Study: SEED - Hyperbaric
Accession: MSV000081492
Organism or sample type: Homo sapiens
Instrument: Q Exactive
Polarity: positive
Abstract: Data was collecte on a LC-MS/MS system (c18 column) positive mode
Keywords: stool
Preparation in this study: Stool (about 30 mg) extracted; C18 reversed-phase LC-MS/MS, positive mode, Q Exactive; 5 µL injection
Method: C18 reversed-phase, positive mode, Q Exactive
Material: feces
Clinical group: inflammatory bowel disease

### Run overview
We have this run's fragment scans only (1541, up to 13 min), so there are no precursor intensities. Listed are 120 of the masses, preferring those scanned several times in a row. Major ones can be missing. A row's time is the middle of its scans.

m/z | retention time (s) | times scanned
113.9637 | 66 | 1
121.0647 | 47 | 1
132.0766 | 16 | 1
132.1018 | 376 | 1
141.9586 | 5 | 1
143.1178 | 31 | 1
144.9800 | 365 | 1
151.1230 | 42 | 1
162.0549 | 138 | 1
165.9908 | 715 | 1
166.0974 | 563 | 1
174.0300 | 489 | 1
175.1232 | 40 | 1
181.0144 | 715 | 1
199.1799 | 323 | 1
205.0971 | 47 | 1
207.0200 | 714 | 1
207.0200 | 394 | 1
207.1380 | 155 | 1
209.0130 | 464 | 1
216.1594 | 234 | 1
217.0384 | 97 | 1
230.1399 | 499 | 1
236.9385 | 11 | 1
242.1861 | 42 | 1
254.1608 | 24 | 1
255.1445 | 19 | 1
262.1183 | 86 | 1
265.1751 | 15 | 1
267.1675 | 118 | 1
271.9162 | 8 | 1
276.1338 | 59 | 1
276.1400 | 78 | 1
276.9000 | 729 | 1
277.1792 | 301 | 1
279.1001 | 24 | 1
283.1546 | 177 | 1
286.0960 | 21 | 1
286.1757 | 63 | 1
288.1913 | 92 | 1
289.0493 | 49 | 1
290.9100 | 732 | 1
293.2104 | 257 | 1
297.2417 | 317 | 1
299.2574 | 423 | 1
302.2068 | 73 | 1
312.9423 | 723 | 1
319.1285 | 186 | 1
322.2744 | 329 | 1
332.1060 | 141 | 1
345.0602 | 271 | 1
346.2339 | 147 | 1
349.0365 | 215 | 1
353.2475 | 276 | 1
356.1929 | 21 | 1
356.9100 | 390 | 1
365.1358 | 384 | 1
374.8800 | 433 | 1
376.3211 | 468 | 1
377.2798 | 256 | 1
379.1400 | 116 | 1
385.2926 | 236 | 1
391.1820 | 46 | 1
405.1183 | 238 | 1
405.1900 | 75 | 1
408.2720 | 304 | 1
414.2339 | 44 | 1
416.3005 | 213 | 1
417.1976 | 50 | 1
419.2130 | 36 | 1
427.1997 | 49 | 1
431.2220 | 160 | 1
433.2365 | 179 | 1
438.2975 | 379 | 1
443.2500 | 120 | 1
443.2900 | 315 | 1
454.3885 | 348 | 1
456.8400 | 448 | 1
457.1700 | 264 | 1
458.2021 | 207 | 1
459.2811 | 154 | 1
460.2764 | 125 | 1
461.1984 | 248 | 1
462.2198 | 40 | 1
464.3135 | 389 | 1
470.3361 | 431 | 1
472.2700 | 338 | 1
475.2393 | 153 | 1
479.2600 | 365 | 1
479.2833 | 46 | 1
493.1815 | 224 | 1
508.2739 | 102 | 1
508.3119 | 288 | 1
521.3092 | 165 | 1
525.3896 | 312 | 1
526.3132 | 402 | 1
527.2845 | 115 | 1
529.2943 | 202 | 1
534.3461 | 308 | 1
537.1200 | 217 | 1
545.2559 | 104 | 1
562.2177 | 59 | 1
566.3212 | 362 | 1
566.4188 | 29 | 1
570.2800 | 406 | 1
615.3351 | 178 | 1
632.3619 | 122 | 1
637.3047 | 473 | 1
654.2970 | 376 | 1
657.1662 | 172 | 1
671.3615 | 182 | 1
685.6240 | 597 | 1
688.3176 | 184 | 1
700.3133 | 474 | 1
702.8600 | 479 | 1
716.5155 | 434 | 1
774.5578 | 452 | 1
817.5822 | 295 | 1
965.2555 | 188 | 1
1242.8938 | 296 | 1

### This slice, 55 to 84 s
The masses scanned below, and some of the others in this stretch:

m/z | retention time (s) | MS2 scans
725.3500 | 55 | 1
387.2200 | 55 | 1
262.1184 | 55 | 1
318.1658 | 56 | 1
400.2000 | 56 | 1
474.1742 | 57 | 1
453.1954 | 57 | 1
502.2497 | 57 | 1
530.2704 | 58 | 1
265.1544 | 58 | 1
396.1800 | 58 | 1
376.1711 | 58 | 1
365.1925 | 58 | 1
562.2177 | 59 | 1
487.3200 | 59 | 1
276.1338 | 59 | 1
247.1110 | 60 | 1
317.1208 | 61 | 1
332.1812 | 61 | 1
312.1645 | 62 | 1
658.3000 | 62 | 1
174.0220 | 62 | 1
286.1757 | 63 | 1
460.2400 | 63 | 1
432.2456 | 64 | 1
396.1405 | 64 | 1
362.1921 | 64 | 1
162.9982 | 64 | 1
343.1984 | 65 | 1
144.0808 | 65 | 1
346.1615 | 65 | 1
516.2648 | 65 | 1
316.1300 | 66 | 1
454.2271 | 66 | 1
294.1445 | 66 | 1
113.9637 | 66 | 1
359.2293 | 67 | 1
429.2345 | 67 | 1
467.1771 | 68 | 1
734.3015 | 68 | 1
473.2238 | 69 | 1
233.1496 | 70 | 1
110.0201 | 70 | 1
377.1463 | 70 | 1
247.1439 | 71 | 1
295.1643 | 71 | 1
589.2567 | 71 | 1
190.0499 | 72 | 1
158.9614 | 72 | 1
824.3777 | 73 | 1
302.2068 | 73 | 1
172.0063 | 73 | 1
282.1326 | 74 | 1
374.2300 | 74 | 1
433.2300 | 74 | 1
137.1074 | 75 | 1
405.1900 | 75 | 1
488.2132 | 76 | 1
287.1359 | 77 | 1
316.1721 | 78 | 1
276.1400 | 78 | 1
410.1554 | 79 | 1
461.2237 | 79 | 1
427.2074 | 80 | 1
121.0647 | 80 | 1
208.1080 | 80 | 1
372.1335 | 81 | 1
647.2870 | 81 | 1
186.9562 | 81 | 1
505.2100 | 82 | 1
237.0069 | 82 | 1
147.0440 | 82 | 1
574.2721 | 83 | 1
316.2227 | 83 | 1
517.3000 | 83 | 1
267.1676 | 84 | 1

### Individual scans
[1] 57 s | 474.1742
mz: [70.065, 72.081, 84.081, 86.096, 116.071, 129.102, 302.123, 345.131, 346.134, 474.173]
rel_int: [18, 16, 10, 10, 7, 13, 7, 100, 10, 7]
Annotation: [M+H]+ of C20H23N7O7; best candidate, uncertain: Folinic acid, Nc1nc(=O)c2c([nH]1)NCC(CNc1ccc(C(=O)NC(CCC(=O)O)C(=O)O)cc1)N2C=O.
Possible structures for C20H23N7O7 [M+H]+ (probability): Folinic acid, Nc1nc(=O)c2c([nH]1)NCC(CNc1ccc(C(=O)NC(CCC(=O)O)C(=O)O)cc1)N2C=O, p=50%; 10-Formyltetrahydrofolate, Nc1nc2c(c(=O)[nH]1)NC(CN(C=O)c1ccc(C(=O)NC(CCC(=O)O)C(=O)O)cc1)CN2, p=12%; Nc1nc(O)c2c(n1)NC(CNc1ccc(C(=O)NC(CCC(=O)O)C(=O)O)cc1)CN2C=O, p=7%; CN1C(=O)c2nc(N)nc(=O)n2CC1CNc1ccc(C(=O)NC(CCC(=O)O)C(=O)O)cc1, p=5%; Nc1nc2c(c(=O)[nH]1)NC(CNc1ccc(C(=O)NC(CCC(=O)O)C(=O)O)cc1)CN2C=O, p=5%; something else, p=21%
Annotated peaks: m/z 474.173 precursor; m/z 345.131 C15H17N6O4+; m/z 302.123 C13H20NO7+; m/z 129.102 C6H13N2O+; m/z 116.071 C5H10NO2+; m/z 86.096 C5H12N+; m/z 84.081 C5H10N+; m/z 72.081 C4H10N+; m/z 70.065 C4H8N+

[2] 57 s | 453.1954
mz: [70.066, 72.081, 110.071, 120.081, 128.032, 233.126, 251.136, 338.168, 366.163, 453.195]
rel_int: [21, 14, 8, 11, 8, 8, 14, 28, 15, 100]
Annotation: Ion C18H30N4NaO8+, likely [M+Na]+ of C18H30N4O8; structure open. Class: Polypeptides.
Annotated peaks: m/z 453.195 precursor; m/z 366.163 C15H25N3NaO6+ (C3H5NO2 lost); m/z 338.168 C14H25N3NaO5+; m/z 251.136 C11H20N2NaO3+; m/z 233.126 C11H18N2NaO2+; m/z 128.032 C3H7NNaO3+; m/z 120.081 C8H10N+; m/z 110.071 C5H8N3+; m/z 72.081 C4H10N+; m/z 70.066 C4H8N+

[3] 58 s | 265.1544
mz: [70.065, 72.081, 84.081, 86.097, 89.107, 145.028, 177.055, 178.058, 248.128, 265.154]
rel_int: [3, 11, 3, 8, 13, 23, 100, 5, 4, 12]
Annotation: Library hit: Feruloylputrescine; C14H20N2O3; [M+H]+; COc1cc(C=CC(=O)NCCCCN)ccc1O.
Annotated peaks: m/z 265.154 precursor; m/z 248.128 C14H18NO3+ (NH3 lost); m/z 177.055 C10H9O3+ feruloyl acylium; m/z 145.028 C9H5O2+; m/z 89.107 C4H13N2+ from *NCCCCN; m/z 72.081 C4H10N+ from *CCCCN

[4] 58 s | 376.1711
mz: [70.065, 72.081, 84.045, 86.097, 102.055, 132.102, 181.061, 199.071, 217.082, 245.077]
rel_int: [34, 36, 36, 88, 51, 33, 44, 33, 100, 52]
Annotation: Ion C15H26N3O8+, likely [M+H]+ of C15H25N3O8; structure open.
Possible structures for C15H25N3O8 [M+H]+ (probability): Asp-Glu-Leu, CC(C)CC(NC(=O)C(CCC(=O)O)NC(=O)C(N)CC(=O)O)C(=O)O, p=10%; Asp-Glu-Ile, CCC(C)C(NC(=O)C(CCC(=O)O)NC(=O)C(N)CC(=O)O)C(=O)O, p=7%; Glu-Asp-Ile, CCC(C)C(NC(=O)C(CC(=O)O)NC(=O)C(N)CCC(=O)O)C(=O)O, p=4%; something else, p=79%
Annotated peaks: m/z 245.077 C9H13N2O6+; m/z 217.082 C8H13N2O5+; m/z 199.071 C8H11N2O4+; m/z 181.061 C8H9N2O3+; m/z 132.102 C6H14NO2+; m/z 102.055 C4H8NO2+; m/z 86.097 C5H12N+; m/z 84.045 C4H6NO+; m/z 72.081 C4H10N+; m/z 70.065 C4H8N+

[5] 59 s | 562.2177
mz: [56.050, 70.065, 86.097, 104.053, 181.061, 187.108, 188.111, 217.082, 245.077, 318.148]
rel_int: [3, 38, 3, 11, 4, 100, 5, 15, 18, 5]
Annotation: Ion C22H36N5O10S+, likely [M+H]+ of C22H35N5O10S; structure open.
Possible structures for C22H35N5O10S [M+H]+ (probability): CSCCC(NC(=O)C(CCC(=O)O)NC(=O)C(N)CC(=O)O)C(=O)N1CCCC1C(=O)NC(C)C(=O)O (in silico), p=16%; something else, p=84%
Annotated peaks: m/z 245.077 C9H13N2O6+; m/z 217.082 C8H13N2O5+; m/z 187.108 C8H15N2O3+; m/z 181.061 C8H9N2O3+; m/z 104.053 C4H10NS+; m/z 70.065 C4H8N+

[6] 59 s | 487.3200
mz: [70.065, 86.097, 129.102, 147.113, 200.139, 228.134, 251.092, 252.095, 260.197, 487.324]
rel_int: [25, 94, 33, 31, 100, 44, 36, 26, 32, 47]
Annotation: Small ions: 147.113 C6H15N2O2+, 129.102 C6H13N2O+, 86.097 C5H12N+, 70.065 C4H8N+. No confident formula. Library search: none.

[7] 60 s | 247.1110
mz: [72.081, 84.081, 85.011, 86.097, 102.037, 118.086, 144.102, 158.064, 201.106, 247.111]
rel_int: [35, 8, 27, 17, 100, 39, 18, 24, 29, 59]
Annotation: Ion C10H19N2O3S+, likely [M+H]+ of C10H18N2O3S; structure open.
Annotated peaks: m/z 247.111 precursor; m/z 201.106 C9H17N2OS+ (CH2O2 lost); m/z 158.064 C7H12NOS+ (C3H7NO2 lost); m/z 144.102 C7H14NO2+; m/z 118.086 C5H12NO2+; m/z 102.037 C4H8NS+; m/z 86.097 C5H12N+; m/z 85.011 C4H5S+; m/z 84.081 C5H10N+; m/z 72.081 C4H10N+

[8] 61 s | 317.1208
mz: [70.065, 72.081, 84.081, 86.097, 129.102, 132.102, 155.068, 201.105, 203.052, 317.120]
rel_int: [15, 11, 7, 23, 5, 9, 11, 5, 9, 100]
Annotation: Losses from the precursor: C6H10O5 to 155.068. Small ions: 132.102 C6H14NO2+, 129.102 C6H13N2O+, 86.097 C5H12N+, 84.081 C5H10N+, 72.081 C4H10N+, 70.065 C4H8N+. No confident formula. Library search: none.

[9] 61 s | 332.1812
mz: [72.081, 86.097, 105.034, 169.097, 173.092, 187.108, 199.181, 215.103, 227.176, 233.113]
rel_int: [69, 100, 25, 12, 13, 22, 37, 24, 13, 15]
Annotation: Ion C14H26N3O6+, likely [M+H]+ of C14H25N3O6; structure open.
Annotated peaks: m/z 233.113 C9H17N2O5+ (C5H9NO lost); m/z 227.176 C12H23N2O2+; m/z 215.103 C9H15N2O4+; m/z 199.181 C11H23N2O+; m/z 187.108 C8H15N2O3+; m/z 173.092 C7H13N2O3+; m/z 169.097 C8H13N2O2+; m/z 105.034 C7H5O+; m/z 86.097 C5H12N+; m/z 72.081 C4H10N+

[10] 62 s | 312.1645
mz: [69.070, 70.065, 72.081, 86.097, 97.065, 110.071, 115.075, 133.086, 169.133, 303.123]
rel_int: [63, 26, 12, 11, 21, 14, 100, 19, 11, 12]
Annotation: Composition C12H26NO8+; not identified further.
Annotated peaks: m/z 133.086 C6H13O3+; m/z 115.075 C6H11O2+; m/z 97.065 C6H9O+; m/z 69.070 C5H9+

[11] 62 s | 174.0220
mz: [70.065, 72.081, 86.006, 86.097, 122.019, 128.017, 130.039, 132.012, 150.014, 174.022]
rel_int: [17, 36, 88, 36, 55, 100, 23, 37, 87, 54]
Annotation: Composition C6H8NO3S+; not identified further.

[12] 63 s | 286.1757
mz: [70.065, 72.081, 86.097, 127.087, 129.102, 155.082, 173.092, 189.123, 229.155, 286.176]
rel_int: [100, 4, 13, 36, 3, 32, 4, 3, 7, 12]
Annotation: Ion C13H24N3O4+, likely [M+H]+ of C13H23N3O4; structure open.
Possible structures for C13H23N3O4 [M+H]+ (probability): Gly-Pro-Ile, CCC(C)C(NC(=O)C1CCCN1C(=O)CN)C(=O)O, p=16%; Gly-Pro-Leu, CC(C)CC(NC(=O)C1CCCN1C(=O)CN)C(=O)O, p=10%; something else, p=74%
Annotated peaks: m/z 286.176 precursor; m/z 229.155 C11H21N2O3+ (C2H3NO lost); m/z 155.082 C7H11N2O2+; m/z 127.087 C6H11N2O+; m/z 86.097 C5H12N+; m/z 72.081 C4H10N+; m/z 70.065 C4H8N+

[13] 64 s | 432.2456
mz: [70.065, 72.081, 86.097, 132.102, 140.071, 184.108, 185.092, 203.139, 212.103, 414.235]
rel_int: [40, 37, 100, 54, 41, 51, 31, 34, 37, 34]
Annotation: Ion C18H34N5O7+, likely [M+H]+ of C18H33N5O7; structure open.
Possible structures for C18H33N5O7 [M+H]+ (probability): CC(C)CC(NC(=O)C(C)NC(=O)C(NC(=O)C(N)CCC(N)=O)C(C)O)C(=O)O (in silico), p=11%; CCC(C)C(NC(=O)C(C)NC(=O)C(NC(=O)C(N)CCC(N)=O)C(C)O)C(=O)O (in silico), p=5%; something else, p=84%
Annotated peaks: m/z 414.235 C18H32N5O6+ (H2O lost); m/z 212.103 C9H14N3O3+; m/z 203.139 C9H19N2O3+; m/z 185.092 C8H13N2O3+; m/z 184.108 C8H14N3O2+; m/z 140.071 C7H10NO2+; m/z 132.102 C6H14NO2+; m/z 86.097 C5H12N+; m/z 72.081 C4H10N+; m/z 70.065 C4H8N+

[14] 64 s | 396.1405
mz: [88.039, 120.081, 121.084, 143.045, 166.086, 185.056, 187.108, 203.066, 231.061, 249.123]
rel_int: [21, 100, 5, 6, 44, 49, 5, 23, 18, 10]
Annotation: Tentatively Asp-Asp-Phe, NC(CC(=O)O)C(=O)NC(CC(=O)O)C(=O)NC(Cc1ccccc1)C(=O)O or a related isomer (C17H21N3O8, [M+H]+).
Annotated peaks: m/z 249.123 C13H17N2O3+; m/z 231.061 C8H11N2O6+; m/z 203.066 C7H11N2O5+; m/z 187.108 C8H15N2O3+; m/z 185.056 C7H9N2O4+; m/z 166.086 C9H12NO2+; m/z 143.045 C5H7N2O3+; m/z 120.081 C8H10N+; m/z 88.039 C3H6NO2+

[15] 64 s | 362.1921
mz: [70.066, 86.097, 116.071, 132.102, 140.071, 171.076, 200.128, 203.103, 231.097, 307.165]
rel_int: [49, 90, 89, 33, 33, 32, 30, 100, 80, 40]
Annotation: Ion C15H28N3O7+, likely [M+H]+ of C15H27N3O7; structure open.
Annotated peaks: m/z 231.097 C9H15N2O5+; m/z 203.103 C8H15N2O4+; m/z 200.128 C10H18NO3+; m/z 171.076 C7H11N2O3+; m/z 140.071 C7H10NO2+; m/z 132.102 C6H14NO2+; m/z 116.071 C5H10NO2+; m/z 86.097 C5H12N+; m/z 70.066 C4H8N+

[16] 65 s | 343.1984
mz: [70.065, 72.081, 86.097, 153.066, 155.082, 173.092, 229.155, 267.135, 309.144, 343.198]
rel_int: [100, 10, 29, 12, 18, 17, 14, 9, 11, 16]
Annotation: Ion C15H27N4O5+, likely [M+H]+ of C15H26N4O5; structure open.
Possible structures for C15H26N4O5 [M+H]+ (probability): Asn-Ile-Pro, CCC(C)C(NC(=O)C(N)CC(N)=O)C(=O)N1CCCC1C(=O)O, p=12%; Asn-Leu-Pro, CC(C)CC(NC(=O)C(N)CC(N)=O)C(=O)N1CCCC1C(=O)O, p=5%; something else, p=83%
Annotated peaks: m/z 343.198 precursor; m/z 267.135 C13H19N2O4+ (C2H8N2O lost); m/z 229.155 C11H21N2O3+; m/z 173.092 C7H13N2O3+; m/z 155.082 C7H11N2O2+; m/z 153.066 C7H9N2O2+; m/z 86.097 C5H12N+; m/z 72.081 C4H10N+; m/z 70.065 C4H8N+

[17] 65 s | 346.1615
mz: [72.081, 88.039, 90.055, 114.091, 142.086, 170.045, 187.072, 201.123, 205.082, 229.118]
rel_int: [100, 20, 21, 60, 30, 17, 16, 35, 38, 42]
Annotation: Ion C14H24N3O7+, likely [M+H]+ of C14H23N3O7; structure open.
Possible structures for C14H23N3O7 [M+H]+ (probability): CC(=O)NC(C(=O)NC(CC(=O)O)C(=O)NC(C)C(=O)O)C(C)C (in silico), p=22%; CC(=O)NC(C(=O)NC(C)C(=O)NC(CC(=O)O)C(=O)O)C(C)C, p=3%; something else, p=75%
Annotated peaks: m/z 229.118 C10H17N2O4+; m/z 205.082 C7H13N2O5+; m/z 201.123 C9H17N2O3+; m/z 187.072 C7H11N2O4+; m/z 170.045 C7H8NO4+; m/z 142.086 C7H12NO2+; m/z 114.091 C6H12NO+; m/z 90.055 C3H8NO2+; m/z 88.039 C3H6NO2+; m/z 72.081 C4H10N+

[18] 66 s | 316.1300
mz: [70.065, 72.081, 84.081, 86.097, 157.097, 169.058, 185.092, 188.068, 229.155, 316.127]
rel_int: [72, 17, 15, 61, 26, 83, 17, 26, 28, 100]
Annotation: Small ions: 157.097 C7H13N2O2+, 86.097 C5H12N+, 84.081 C5H10N+, 72.081 C4H10N+, 70.065 C4H8N+. No confident formula. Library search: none.

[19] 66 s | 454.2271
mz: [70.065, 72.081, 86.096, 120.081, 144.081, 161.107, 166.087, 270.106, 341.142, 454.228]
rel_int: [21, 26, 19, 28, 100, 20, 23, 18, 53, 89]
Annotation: Appears at about the same time as scan 13, and the two masses fit one molecule, C18H33N5O7, as [M+H]+ there and [M+Na]+ here. That would make the ion C18H33N5NaO7+.
Annotated peaks: m/z 454.228 precursor; m/z 341.142 C12H22N4NaO6+; m/z 166.087 C9H12NO2+; m/z 161.107 C10H13N2+; m/z 144.081 C10H10N+; m/z 120.081 C8H10N+; m/z 86.096 C5H12N+; m/z 72.081 C4H10N+; m/z 70.065 C4H8N+

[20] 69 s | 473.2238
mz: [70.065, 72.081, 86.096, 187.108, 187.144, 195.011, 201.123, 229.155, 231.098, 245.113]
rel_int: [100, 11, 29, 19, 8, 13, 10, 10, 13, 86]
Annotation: Composition C20H33N4O9+; not identified further. A better scan would help confirm this.
Annotated peaks: m/z 245.113 C10H17N2O5+; m/z 231.098 C9H15N2O5+; m/z 229.155 C11H21N2O3+; m/z 201.123 C9H17N2O3+; m/z 187.144 C9H19N2O2+; m/z 187.108 C8H15N2O3+; m/z 86.096 C5H12N+; m/z 72.081 C4H10N+; m/z 70.065 C4H8N+

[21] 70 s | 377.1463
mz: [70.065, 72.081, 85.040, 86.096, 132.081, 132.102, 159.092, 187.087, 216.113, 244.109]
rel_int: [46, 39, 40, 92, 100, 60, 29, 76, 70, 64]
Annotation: Small ions: 159.092 C10H11N2+, 132.102 C6H14NO2+, 132.081 C9H10N+, 86.096 C5H12N+, 85.040 C3H5N2O+, 72.081 C4H10N+, 70.065 C4H8N+. No confident formula. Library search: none.

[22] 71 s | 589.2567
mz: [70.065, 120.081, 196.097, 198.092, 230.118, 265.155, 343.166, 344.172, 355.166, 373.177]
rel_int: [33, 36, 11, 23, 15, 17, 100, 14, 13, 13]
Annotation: Ion formula probably C26H41N2O13+.
Annotated peaks: m/z 344.172 C19H24N2O4+•; m/z 265.155 C14H21N2O3+; m/z 230.118 C14H16NO2+; m/z 198.092 C13H12NO+; m/z 196.097 C10H14NO3+; m/z 120.081 C8H10N+; m/z 70.065 C4H8N+

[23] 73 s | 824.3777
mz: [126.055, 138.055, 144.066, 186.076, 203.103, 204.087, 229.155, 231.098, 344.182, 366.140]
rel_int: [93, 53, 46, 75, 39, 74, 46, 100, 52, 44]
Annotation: Small ions: 144.066 C6H10NO3+, 138.055 C7H8NO2+, 126.055 C6H8NO2+. No confident formula. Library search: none.

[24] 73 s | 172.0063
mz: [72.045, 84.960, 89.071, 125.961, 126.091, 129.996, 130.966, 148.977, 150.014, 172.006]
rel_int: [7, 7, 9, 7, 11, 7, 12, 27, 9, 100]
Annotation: Ion formula probably C6H6NO3S+. Another ion of the same compound would help confirm this.

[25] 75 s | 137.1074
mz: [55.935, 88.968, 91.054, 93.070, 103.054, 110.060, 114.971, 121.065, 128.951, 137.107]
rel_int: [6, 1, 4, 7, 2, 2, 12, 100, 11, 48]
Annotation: Small ions: 93.070 C7H9+. No confident formula. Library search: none.

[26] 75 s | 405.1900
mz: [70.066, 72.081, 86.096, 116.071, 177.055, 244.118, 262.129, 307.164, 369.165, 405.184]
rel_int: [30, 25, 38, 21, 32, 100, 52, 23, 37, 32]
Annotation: Small ions: 116.071 C5H10NO2+, 86.096 C5H12N+, 72.081 C4H10N+, 70.066 C4H8N+. No confident formula. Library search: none.

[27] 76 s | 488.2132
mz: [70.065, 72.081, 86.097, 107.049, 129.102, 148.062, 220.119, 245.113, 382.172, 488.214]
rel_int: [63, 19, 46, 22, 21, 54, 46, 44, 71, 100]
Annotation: Small ions: 148.062 C6H6N5+, 129.102 C6H13N2O+, 107.049 C7H7O+, 86.097 C5H12N+, 72.081 C4H10N+, 70.065 C4H8N+. Ranked ion formulas (unconfirmed): C23H30N5O7+ 0.20. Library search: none.

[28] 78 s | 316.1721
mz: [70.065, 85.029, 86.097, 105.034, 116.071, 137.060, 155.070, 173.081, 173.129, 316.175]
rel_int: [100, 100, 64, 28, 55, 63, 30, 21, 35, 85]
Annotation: Small ions: 116.071 C5H10NO2+, 86.097 C5H12N+, 85.029 C4H5O2+, 70.065 C4H8N+. No confident formula. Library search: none.

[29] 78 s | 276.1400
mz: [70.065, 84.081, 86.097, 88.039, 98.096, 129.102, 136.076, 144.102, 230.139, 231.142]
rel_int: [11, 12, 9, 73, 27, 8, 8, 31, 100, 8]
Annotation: Small ions: 136.076 C8H10NO+, 98.096 C6H12N+, 86.097 C5H12N+, 84.081 C5H10N+, 70.065 C4H8N+. No confident formula. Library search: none.

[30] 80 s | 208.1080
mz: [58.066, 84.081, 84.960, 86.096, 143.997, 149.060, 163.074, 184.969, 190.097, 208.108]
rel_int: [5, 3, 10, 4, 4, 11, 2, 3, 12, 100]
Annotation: Ion C10H14N3O2+, likely [M+H]+ of C10H13N3O2; structure open.
Annotated peaks: m/z 208.108 precursor; m/z 190.097 C10H12N3O+ (H2O lost); m/z 163.074 C8H9N3O+•; m/z 149.060 C9H9O2+ (CH5N3 lost); m/z 84.081 C5H10N+; m/z 58.066 C3H8N+

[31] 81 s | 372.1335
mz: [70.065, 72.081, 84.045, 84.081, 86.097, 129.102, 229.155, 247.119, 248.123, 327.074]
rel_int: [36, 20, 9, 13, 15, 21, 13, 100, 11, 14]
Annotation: Small ions: 129.102 C6H13N2O+, 86.097 C5H12N+, 84.081 C5H10N+, 84.045 C4H6NO+, 72.081 C4H10N+, 70.065 C4H8N+. Ranked ion formulas (unconfirmed): C14H22N5O5S+ 0.19. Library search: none.

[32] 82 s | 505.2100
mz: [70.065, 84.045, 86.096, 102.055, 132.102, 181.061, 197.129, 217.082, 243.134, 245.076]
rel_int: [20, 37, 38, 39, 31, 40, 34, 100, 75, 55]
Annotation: Small ions: 132.102 C6H14NO2+, 102.055 C4H8NO2+, 86.096 C5H12N+, 84.045 C4H6NO+, 70.065 C4H8N+. No confident formula. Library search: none.

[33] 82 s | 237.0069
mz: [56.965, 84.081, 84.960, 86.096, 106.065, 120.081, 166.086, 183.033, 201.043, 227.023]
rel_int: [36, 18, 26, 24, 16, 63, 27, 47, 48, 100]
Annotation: Reads as calcium adduct ion (CaC9H9O5+).

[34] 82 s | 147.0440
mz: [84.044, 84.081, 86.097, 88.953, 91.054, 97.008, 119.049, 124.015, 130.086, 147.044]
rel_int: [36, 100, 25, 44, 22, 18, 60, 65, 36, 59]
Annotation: Losses from the precursor: CO to 119.049. Small ions: 91.054 C7H7+, 84.081 C5H10N+, 84.044 C4H6NO+. No confident formula. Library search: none.

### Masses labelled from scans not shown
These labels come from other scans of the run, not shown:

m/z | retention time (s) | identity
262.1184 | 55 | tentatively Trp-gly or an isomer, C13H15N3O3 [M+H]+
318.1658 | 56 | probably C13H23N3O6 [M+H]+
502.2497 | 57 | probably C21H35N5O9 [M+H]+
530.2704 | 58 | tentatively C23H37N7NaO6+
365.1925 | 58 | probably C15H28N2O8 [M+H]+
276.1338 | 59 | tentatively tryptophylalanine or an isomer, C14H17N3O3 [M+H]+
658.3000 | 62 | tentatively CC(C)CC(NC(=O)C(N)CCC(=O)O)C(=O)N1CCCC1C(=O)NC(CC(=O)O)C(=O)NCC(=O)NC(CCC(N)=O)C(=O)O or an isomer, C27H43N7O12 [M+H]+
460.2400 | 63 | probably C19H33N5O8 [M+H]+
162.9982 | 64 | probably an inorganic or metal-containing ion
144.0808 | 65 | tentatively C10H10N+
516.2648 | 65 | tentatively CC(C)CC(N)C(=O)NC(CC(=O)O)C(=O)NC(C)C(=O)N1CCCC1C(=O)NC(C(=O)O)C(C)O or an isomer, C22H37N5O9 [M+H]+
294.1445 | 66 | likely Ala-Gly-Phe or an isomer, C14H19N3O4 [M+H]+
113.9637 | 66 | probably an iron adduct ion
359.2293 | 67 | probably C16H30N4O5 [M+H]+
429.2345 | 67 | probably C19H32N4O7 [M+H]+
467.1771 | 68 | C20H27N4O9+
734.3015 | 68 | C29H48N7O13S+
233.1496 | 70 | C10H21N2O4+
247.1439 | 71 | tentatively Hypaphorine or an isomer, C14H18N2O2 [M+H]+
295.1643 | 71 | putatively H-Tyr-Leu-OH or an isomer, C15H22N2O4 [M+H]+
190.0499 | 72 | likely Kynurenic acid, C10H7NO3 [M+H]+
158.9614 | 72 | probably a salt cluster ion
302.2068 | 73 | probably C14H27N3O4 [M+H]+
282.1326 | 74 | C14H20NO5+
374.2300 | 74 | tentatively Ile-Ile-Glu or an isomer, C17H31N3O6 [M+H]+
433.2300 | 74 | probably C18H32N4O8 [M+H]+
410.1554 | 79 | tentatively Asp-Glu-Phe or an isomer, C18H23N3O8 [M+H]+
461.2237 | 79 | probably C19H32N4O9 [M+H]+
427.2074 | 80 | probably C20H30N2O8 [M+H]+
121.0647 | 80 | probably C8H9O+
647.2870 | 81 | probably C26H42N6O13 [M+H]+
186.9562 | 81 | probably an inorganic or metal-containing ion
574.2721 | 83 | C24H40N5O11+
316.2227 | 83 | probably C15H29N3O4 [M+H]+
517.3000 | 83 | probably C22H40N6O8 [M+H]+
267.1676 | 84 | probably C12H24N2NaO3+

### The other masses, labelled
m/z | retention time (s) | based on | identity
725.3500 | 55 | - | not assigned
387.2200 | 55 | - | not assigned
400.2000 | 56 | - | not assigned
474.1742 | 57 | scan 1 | tentatively Folinic acid, C20H23N7O7 [M+H]+
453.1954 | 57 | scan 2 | probably C18H30N4O8 [M+Na]+
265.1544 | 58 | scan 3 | putatively Feruloylputrescine, C14H20N2O3 [M+H]+
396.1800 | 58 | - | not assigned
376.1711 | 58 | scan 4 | probably C15H25N3O8 [M+H]+
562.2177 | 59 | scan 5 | probably C22H35N5O10S [M+H]+
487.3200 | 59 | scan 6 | not assigned
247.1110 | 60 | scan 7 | probably C10H18N2O3S [M+H]+
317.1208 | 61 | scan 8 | not assigned
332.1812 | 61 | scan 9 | probably C14H25N3O6 [M+H]+
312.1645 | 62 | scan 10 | C12H26NO8+
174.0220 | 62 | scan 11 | probably C6H8NO3S+
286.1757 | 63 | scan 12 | probably C13H23N3O4 [M+H]+
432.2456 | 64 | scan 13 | probably C18H33N5O7 [M+H]+
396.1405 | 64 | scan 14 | tentatively Asp-Asp-Phe or an isomer, C17H21N3O8 [M+H]+
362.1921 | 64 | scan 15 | probably C15H27N3O7 [M+H]+
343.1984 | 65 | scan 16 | probably C15H26N4O5 [M+H]+
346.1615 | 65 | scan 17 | probably C14H23N3O7 [M+H]+
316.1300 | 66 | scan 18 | not assigned
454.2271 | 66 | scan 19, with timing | probably [M+Na]+ of the molecule that gives 432.2456 (C18H33N5O7)
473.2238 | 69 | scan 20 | probably C20H33N4O9+
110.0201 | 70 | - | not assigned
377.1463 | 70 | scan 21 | not assigned
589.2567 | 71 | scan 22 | tentatively C26H41N2O13+
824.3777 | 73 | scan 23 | not assigned
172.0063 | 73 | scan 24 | tentatively C6H6NO3S+
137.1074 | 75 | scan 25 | not assigned
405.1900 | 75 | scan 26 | not assigned
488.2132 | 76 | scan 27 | not assigned
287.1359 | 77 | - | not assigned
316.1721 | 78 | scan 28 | not assigned
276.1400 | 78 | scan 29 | not assigned
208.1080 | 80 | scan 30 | probably C10H13N3O2 [M+H]+
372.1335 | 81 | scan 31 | not assigned
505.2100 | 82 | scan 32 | not assigned
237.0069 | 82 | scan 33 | probably a calcium adduct ion
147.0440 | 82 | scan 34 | not assigned

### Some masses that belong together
- At 64 s, 2 masses probably come from one molecule, C18H33N5O7: 432.2456 [M+H]+ and 454.2271 [M+Na]+.